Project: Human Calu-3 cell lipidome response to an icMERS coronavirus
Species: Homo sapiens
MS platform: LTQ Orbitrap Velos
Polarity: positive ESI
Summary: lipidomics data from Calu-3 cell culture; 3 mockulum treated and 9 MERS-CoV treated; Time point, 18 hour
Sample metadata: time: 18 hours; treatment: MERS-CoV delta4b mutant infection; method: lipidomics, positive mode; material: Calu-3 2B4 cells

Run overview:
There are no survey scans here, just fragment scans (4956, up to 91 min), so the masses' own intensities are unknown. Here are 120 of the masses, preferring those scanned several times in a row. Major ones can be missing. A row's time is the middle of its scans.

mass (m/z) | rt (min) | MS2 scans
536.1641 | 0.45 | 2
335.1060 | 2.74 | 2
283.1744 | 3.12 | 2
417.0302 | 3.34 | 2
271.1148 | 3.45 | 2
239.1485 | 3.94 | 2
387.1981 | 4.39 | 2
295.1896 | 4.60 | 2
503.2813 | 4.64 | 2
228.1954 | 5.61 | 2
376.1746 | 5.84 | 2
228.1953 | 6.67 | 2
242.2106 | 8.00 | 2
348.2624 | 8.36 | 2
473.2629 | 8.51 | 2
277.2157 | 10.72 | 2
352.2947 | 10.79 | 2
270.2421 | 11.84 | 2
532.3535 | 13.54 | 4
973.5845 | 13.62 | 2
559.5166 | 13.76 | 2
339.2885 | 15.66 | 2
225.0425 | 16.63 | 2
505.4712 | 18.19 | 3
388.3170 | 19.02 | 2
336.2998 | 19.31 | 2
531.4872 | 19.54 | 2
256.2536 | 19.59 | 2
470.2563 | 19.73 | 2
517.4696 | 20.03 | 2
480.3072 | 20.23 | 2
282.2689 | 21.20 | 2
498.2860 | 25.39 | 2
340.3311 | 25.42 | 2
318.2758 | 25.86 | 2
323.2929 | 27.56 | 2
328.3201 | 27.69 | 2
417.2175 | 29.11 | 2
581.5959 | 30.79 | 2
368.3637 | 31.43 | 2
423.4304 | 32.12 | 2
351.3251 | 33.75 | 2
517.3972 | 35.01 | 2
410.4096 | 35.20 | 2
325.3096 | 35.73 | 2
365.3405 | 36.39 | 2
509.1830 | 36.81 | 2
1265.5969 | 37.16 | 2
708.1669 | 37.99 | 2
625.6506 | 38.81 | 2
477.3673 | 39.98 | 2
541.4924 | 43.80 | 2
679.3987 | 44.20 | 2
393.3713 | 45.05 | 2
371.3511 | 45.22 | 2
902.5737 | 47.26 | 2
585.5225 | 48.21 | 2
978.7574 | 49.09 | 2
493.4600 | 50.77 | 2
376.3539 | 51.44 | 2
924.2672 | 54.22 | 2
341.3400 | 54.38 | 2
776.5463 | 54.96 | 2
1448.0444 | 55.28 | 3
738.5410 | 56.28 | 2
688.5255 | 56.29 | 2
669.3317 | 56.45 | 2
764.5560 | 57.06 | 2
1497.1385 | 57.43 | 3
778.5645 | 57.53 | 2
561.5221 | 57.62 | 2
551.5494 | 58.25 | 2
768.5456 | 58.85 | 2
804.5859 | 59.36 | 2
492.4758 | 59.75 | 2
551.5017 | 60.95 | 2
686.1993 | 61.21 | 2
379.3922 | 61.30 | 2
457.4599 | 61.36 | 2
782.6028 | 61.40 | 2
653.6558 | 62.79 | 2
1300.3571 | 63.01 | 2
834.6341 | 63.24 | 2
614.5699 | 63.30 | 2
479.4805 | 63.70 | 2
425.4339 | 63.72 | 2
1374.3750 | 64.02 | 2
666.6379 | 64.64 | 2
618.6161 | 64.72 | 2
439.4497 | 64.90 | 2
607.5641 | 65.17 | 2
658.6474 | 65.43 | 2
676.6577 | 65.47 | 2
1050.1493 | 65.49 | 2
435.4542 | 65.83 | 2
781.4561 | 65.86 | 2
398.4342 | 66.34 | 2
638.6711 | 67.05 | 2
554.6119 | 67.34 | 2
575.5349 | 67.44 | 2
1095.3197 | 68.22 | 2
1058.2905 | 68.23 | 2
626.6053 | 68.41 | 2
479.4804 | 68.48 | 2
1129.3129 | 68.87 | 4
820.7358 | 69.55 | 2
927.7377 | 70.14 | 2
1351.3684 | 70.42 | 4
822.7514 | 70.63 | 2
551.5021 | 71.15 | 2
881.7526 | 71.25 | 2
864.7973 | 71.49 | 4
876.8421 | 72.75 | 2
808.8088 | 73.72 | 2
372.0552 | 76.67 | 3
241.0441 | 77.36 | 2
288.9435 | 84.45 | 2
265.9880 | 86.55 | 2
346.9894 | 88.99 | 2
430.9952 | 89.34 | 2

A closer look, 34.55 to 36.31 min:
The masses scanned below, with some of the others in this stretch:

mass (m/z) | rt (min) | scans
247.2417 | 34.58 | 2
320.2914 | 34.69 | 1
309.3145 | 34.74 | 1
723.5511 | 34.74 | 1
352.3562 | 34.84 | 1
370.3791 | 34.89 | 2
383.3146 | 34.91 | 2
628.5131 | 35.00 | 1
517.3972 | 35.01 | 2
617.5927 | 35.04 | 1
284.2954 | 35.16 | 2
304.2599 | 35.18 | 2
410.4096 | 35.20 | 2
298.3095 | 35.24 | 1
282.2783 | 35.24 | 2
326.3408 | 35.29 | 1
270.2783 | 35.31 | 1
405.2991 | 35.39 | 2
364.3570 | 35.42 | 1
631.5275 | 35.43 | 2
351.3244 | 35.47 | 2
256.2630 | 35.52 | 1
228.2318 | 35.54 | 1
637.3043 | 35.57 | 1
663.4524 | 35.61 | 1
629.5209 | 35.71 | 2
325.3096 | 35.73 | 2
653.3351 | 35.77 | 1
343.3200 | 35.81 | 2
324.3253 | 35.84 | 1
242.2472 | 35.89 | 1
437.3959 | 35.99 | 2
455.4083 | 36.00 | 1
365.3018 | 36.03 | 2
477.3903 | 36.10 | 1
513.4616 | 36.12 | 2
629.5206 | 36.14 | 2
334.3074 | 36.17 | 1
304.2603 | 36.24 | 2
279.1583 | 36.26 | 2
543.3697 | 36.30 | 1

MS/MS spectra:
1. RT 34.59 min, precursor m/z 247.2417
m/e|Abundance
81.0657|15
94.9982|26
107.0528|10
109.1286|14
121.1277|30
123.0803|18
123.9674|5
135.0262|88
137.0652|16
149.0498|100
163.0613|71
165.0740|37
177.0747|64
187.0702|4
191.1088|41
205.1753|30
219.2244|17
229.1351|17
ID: Ion formula C18H31+; adduct and structure open. This scan alone may not settle the call. Some main peaks are unassigned, so the spectrum may be mixed.

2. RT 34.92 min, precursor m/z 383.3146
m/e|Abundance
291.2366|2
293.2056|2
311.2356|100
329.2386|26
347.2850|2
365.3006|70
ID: Ion formula C23H43O4+; adduct and structure open. This scan alone may not settle the call. Some main peaks are unassigned, so the spectrum may be mixed.

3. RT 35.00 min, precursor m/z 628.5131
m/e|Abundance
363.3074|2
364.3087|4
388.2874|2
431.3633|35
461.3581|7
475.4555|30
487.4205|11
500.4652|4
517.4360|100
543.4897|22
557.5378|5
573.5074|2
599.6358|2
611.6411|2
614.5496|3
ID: Likely inorganic or metal-containing ion. This scan alone may not settle the call.

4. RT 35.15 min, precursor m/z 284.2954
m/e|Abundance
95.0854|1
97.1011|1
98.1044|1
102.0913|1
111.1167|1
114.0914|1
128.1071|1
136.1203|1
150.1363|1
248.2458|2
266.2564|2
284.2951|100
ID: Ion formula probably C18H38NO+.

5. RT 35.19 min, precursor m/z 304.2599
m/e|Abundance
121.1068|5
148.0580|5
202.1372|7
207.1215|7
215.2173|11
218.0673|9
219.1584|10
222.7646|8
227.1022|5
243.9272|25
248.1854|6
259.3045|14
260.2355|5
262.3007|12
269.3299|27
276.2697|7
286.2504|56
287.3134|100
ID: Ion formula probably C18H35NNaO+. Another ion of the same compound would help confirm this. Some main peaks are unassigned, so the spectrum may be mixed.

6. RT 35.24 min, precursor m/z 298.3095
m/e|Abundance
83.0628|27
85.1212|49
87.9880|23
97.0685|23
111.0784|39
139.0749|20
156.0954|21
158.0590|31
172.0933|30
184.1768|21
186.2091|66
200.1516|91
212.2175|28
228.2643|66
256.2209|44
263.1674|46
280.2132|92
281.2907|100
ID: Ion formula probably C19H40NO+.

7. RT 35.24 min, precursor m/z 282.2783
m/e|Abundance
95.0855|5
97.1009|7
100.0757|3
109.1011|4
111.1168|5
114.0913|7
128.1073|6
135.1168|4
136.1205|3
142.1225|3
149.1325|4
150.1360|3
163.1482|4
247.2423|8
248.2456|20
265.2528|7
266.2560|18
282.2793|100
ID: Ion formula C18H36NO+; adduct and structure open.
Peak assignments:
- 95.0855 = C7H11+ loss of C11H25NO
- 97.1009 = C7H13+ loss of C11H23NO
- 100.0757 = C5H10NO+ loss of C13H26
- 109.1011 = C8H13+ loss of C10H23NO
- 111.1168 = C8H15+ loss of C10H21NO
- 114.0913 = C6H12NO+ loss of C12H24
- 128.1073 = C7H14NO+ loss of C11H22
- 135.1168 = C10H15+
- 142.1225 = C8H16NO+ loss of C10H20
- 149.1325 = C11H17+
- 247.2423 = C18H31+ loss of H2O + NH3
- 265.2528 = C18H33O+ loss of NH3
- 282.2793 = precursor

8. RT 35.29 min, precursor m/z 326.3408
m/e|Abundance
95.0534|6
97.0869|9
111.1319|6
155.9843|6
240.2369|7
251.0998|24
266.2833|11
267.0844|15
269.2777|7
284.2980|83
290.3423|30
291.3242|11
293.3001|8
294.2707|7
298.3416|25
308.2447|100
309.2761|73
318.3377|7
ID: Ion formula C21H44NO+; adduct and structure open. This scan alone may not settle the call.

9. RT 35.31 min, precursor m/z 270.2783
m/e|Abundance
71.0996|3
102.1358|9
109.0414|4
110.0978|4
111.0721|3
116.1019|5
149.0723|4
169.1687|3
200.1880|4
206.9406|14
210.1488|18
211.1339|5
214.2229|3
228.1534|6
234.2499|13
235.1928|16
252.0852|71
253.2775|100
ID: Ion formula probably C17H36NO+. Some main peaks are unassigned, so the spectrum may be mixed.

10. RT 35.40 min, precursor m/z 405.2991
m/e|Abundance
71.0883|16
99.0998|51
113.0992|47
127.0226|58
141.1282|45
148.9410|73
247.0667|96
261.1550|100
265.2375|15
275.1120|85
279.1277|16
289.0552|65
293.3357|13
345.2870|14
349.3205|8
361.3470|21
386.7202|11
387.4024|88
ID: Ion formula probably C25H41O4+. This scan alone may not settle the call. Some main peaks are unassigned, so the spectrum may be mixed.

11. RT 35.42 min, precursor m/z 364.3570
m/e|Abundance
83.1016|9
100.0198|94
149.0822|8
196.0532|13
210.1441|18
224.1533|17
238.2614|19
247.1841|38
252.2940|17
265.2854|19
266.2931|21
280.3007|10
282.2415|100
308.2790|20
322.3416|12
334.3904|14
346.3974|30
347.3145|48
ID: Ion formula probably C24H46NO+. This scan alone may not settle the call. Some main peaks are unassigned, so the spectrum may be mixed.

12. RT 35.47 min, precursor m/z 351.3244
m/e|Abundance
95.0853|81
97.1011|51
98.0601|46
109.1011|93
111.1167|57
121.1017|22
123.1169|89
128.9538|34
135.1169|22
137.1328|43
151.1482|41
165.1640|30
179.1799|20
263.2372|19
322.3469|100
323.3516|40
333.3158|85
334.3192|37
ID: Ion formula C23H43O2+; adduct and structure open. This scan alone may not settle the call.
Peak assignments:
- 95.0853 = C7H11+
- 97.1011 = C7H13+
- 109.1011 = C8H13+
- 111.1167 = C8H15+
- 121.1017 = C9H13+
- 123.1169 = C9H15+
- 135.1169 = C10H15+
- 137.1328 = C10H17+
- 151.1482 = C11H19+
- 165.1640 = C12H21+ loss of C11H22O2
- 179.1799 = C13H23+ loss of C10H20O2
- 263.2372 = C18H31O+ loss of C5H12O
- 333.3158 = C23H41O+ loss of H2O

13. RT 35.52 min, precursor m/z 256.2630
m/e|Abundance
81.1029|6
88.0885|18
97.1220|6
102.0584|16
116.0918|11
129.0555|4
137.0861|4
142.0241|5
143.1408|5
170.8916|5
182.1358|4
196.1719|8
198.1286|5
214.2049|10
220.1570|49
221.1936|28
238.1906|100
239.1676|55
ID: Ion formula probably C16H34NO+. Some main peaks are unassigned, so the spectrum may be mixed.

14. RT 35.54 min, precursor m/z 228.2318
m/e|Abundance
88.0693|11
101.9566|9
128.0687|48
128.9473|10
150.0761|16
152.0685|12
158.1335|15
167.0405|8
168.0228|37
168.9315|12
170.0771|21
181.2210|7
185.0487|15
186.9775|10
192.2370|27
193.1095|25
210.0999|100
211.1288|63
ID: Ion formula probably C14H30NO+. This scan alone may not settle the call. Some main peaks are unassigned, so the spectrum may be mixed.

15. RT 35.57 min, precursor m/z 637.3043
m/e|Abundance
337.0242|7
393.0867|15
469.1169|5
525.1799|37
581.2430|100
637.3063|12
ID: [M+H]+ of C33H50O8P2; best candidate, uncertain: CC(C)(C)c1ccc(OP2(=O)OCC3(CO2)COP(=O)(Oc2ccc(C(C)(C)C)cc2C(C)(C)C)OC3)c(C(C)(C)C)c1. This scan alone may not settle the call.
Peak assignments:
- 337.0242 = C11H15O8P2+
- 393.0867 = C15H23O8P2+
- 469.1169 = C21H27O8P2+ loss of C12H24
- 525.1799 = C25H35O8P2+ loss of C8H16
- 581.2430 = C29H43O8P2+ loss of C4H8
- 637.3063 = precursor
Possible structures for C33H50O8P2 [M+H]+ (probability):
- CC(C)(C)c1ccc(OP2(=O)OCC3(CO2)COP(=O)(Oc2ccc(C(C)(C)C)cc2C(C)(C)C)OC3)c(C(C)(C)C)c1: 0.60
- not listed: 0.40

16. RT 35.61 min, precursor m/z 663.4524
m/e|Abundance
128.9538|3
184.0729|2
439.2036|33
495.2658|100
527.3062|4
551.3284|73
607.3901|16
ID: Likely Tris(2,4-di-tert-butylphenyl)phosphate, CC(C)(C)c1ccc(OP(=O)(Oc2ccc(C(C)(C)C)cc2C(C)(C)C)Oc2ccc(C(C)(C)C)cc2C(C)(C)C)c(C(C)(C)C)c1 or a close isomer (C42H63O4P, [M+H]+). Likely class: Organic phosphoric acids and derivatives.
Peak assignments:
- 439.2036 = C26H32O4P+
- 495.2658 = C30H40O4P+ loss of C12H24
- 551.3284 = C34H48O4P+ loss of C8H16
- 607.3901 = C38H56O4P+ loss of C4H8
Possible structures for C42H63O4P [M+H]+ (probability):
- Tris(2,4-di-tert-butylphenyl)phosphate, CC(C)(C)c1ccc(OP(=O)(Oc2ccc(C(C)(C)C)cc2C(C)(C)C)Oc2ccc(C(C)(C)C)cc2C(C)(C)C)c(C(C)(C)C)c1: 0.40
- tris(3,5-ditert-butylphenyl) phosphate, CC(C)(C)c1cc(OP(=O)(Oc2cc(C(C)(C)C)cc(C(C)(C)C)c2)Oc2cc(C(C)(C)C)cc(C(C)(C)C)c2)cc(C(C)(C)C)c1: 0.04
- not listed: 0.56

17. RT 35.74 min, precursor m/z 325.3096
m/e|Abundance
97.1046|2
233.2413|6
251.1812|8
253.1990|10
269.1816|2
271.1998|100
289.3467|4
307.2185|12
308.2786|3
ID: Ion formula C21H41O2+; adduct and structure open. This scan alone may not settle the call. Some main peaks are unassigned, so the spectrum may be mixed.

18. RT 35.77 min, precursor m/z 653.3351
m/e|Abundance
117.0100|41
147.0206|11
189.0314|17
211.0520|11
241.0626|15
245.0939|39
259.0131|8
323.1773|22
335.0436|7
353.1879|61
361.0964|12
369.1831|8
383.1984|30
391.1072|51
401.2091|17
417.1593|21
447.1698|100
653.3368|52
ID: Ion formula probably C34H55O8P2+.
Peak assignments:
- 147.0206 = C5H8O3P+
- 189.0314 = C7H10O4P+
- 211.0520 = C10H12O3P+
- 241.0626 = C11H14O4P+
- 245.0939 = C11H18O4P+
- 259.0131 = C6H13O7P2+
- 323.1773 = C18H28O3P+
- 335.0436 = C12H17O7P2+
- 353.1879 = C19H30O4P+
- 361.0964 = C15H23O6P2+
- 369.1831 = C19H30O5P+
- 383.1984 = C20H32O5P+
- 391.1072 = C16H25O7P2+
- 417.1593 = C19H31O6P2+
- 447.1698 = C20H33O7P2+
- 653.3368 = precursor

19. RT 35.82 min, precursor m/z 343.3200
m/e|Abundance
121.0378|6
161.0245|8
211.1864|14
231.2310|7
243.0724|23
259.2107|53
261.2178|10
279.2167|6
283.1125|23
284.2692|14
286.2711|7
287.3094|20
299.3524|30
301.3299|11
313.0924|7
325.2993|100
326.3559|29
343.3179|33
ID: Ion formula probably C21H43O3+. This scan alone may not settle the call. Some main peaks are unassigned, so the spectrum may be mixed.

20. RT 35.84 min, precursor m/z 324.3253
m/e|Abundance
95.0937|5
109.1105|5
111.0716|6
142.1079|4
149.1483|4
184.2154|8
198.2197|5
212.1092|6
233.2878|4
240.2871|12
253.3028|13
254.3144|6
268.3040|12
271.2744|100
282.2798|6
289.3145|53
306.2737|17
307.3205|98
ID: Ion formula C21H42NO+; adduct and structure open. This scan alone may not settle the call. Some main peaks are unassigned, so the spectrum may be mixed.

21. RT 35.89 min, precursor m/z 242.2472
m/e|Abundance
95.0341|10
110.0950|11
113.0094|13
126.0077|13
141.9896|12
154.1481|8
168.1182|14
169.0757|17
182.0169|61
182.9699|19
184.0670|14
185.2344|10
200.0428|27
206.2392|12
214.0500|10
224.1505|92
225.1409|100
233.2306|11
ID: Ion formula probably C15H32NO+. Some main peaks are unassigned, so the spectrum may be mixed.

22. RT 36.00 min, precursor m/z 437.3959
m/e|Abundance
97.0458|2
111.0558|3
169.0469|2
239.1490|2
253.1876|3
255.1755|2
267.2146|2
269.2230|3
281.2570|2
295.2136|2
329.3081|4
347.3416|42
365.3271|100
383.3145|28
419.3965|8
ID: Ion formula probably C28H53O3+. This scan alone may not settle the call. Some main peaks are unassigned, so the spectrum may be mixed.

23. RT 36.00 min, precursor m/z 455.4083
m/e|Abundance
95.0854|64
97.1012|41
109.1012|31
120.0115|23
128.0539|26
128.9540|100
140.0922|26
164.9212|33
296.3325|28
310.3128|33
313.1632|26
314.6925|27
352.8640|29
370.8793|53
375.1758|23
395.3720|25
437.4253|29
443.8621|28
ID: Ion formula probably C28H55O4+. This scan alone may not settle the call.

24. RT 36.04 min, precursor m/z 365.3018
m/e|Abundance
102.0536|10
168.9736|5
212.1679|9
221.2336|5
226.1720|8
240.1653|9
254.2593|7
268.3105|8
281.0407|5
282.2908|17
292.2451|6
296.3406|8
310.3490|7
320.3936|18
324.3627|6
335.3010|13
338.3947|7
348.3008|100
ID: Ion formula probably C21H42NaO3+. Another ion of the same compound would help confirm this.

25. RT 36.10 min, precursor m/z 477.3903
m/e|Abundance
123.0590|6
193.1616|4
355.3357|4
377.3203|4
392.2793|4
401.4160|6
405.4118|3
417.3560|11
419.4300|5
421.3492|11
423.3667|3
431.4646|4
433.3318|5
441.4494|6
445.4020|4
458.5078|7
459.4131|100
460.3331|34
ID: Ion formula probably C28H54NaO4+. Another ion of the same compound would help confirm this.

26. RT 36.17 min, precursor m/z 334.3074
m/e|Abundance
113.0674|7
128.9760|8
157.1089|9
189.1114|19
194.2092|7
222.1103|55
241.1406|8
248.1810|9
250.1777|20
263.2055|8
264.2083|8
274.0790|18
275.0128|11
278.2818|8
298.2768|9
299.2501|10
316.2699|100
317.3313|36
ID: Ion formula probably C20H41NNaO+. Another ion of the same compound would help confirm this. Some main peaks are unassigned, so the spectrum may be mixed.

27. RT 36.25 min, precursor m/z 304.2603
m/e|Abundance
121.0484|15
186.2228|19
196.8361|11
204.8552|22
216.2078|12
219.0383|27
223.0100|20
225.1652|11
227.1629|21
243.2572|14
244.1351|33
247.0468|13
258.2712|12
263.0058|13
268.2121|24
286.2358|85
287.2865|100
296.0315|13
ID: Ion formula probably C18H35NNaO+. Another ion of the same compound would help confirm this. Some main peaks are unassigned, so the spectrum may be mixed.

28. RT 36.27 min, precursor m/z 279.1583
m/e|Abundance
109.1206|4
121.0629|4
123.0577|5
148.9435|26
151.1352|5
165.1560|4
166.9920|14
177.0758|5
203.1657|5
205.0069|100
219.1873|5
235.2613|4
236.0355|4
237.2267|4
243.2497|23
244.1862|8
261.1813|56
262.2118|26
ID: Ion formula C16H23O4+; adduct and structure open. This scan alone may not settle the call. Some main peaks are unassigned, so the spectrum may be mixed.

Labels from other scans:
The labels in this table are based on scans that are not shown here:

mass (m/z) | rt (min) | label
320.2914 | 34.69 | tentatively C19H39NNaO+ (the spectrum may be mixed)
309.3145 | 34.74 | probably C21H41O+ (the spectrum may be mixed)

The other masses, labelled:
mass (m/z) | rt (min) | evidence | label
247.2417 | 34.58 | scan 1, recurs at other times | probably C18H31+ (the spectrum may be mixed) (perhaps background, or a peak's tail)
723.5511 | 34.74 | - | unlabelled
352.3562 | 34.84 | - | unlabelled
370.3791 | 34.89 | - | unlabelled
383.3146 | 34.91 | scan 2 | probably C23H43O4+ (the spectrum may be mixed)
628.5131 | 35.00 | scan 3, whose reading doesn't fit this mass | unlabelled
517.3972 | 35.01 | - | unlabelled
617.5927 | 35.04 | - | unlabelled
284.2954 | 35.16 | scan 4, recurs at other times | tentatively C18H38NO+ (perhaps background, or a peak's tail)
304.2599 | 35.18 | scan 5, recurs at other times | tentatively C18H35NNaO+ (the spectrum may be mixed) (perhaps background, or a peak's tail)
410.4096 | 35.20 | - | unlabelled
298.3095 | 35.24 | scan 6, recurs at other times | tentatively C19H40NO+ (perhaps background, or a peak's tail)
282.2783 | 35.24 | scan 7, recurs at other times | C18H36NO+ (perhaps background, or a peak's tail)
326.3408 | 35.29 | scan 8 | probably C21H44NO+
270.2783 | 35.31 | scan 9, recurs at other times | tentatively C17H36NO+ (the spectrum may be mixed) (perhaps background, or a peak's tail)
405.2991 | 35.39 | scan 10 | tentatively C25H41O4+ (the spectrum may be mixed)
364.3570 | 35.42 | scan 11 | tentatively C24H46NO+ (the spectrum may be mixed)
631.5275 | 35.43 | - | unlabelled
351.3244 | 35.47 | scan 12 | probably C23H43O2+
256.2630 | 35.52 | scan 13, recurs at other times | tentatively C16H34NO+ (the spectrum may be mixed) (perhaps background, or a peak's tail)
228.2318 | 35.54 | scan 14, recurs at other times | tentatively C14H30NO+ (the spectrum may be mixed) (perhaps background, or a peak's tail)
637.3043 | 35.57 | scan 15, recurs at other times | tentatively CC(C)(C)c1ccc(OP2(=O)OCC3(CO2)COP(=O)(Oc2ccc(C(C)(C)C)cc2C(C)(C)C)OC3)c(C(C)(C)C)c1, C33H50O8P2 [M+H]+, usually a lab contaminant (perhaps background, or a peak's tail)
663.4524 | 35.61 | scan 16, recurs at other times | likely Tris(2,4-di-tert-butylphenyl)phosphate or an isomer, C42H63O4P [M+H]+, usually a lab contaminant (perhaps background, or a peak's tail)
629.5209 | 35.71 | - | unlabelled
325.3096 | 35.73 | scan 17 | probably C21H41O2+ (the spectrum may be mixed)
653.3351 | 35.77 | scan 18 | tentatively C34H55O8P2+
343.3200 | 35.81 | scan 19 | tentatively C21H43O3+ (the spectrum may be mixed)
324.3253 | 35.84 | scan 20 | probably C21H42NO+ (the spectrum may be mixed)
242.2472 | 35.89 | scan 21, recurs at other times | tentatively C15H32NO+ (the spectrum may be mixed) (perhaps background, or a peak's tail)
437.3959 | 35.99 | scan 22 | tentatively C28H53O3+ (the spectrum may be mixed)
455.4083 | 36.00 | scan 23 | tentatively C28H55O4+
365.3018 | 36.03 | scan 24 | tentatively C21H42NaO3+
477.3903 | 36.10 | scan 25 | tentatively C28H54NaO4+
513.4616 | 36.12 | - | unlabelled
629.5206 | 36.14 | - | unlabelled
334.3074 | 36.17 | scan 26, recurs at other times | tentatively C20H41NNaO+ (the spectrum may be mixed) (perhaps background, or a peak's tail)
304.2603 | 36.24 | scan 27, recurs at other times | tentatively C18H35NNaO+ (the spectrum may be mixed) (perhaps background, or a peak's tail)
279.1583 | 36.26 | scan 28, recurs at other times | probably C16H23O4+ (the spectrum may be mixed) (perhaps background, or a peak's tail)
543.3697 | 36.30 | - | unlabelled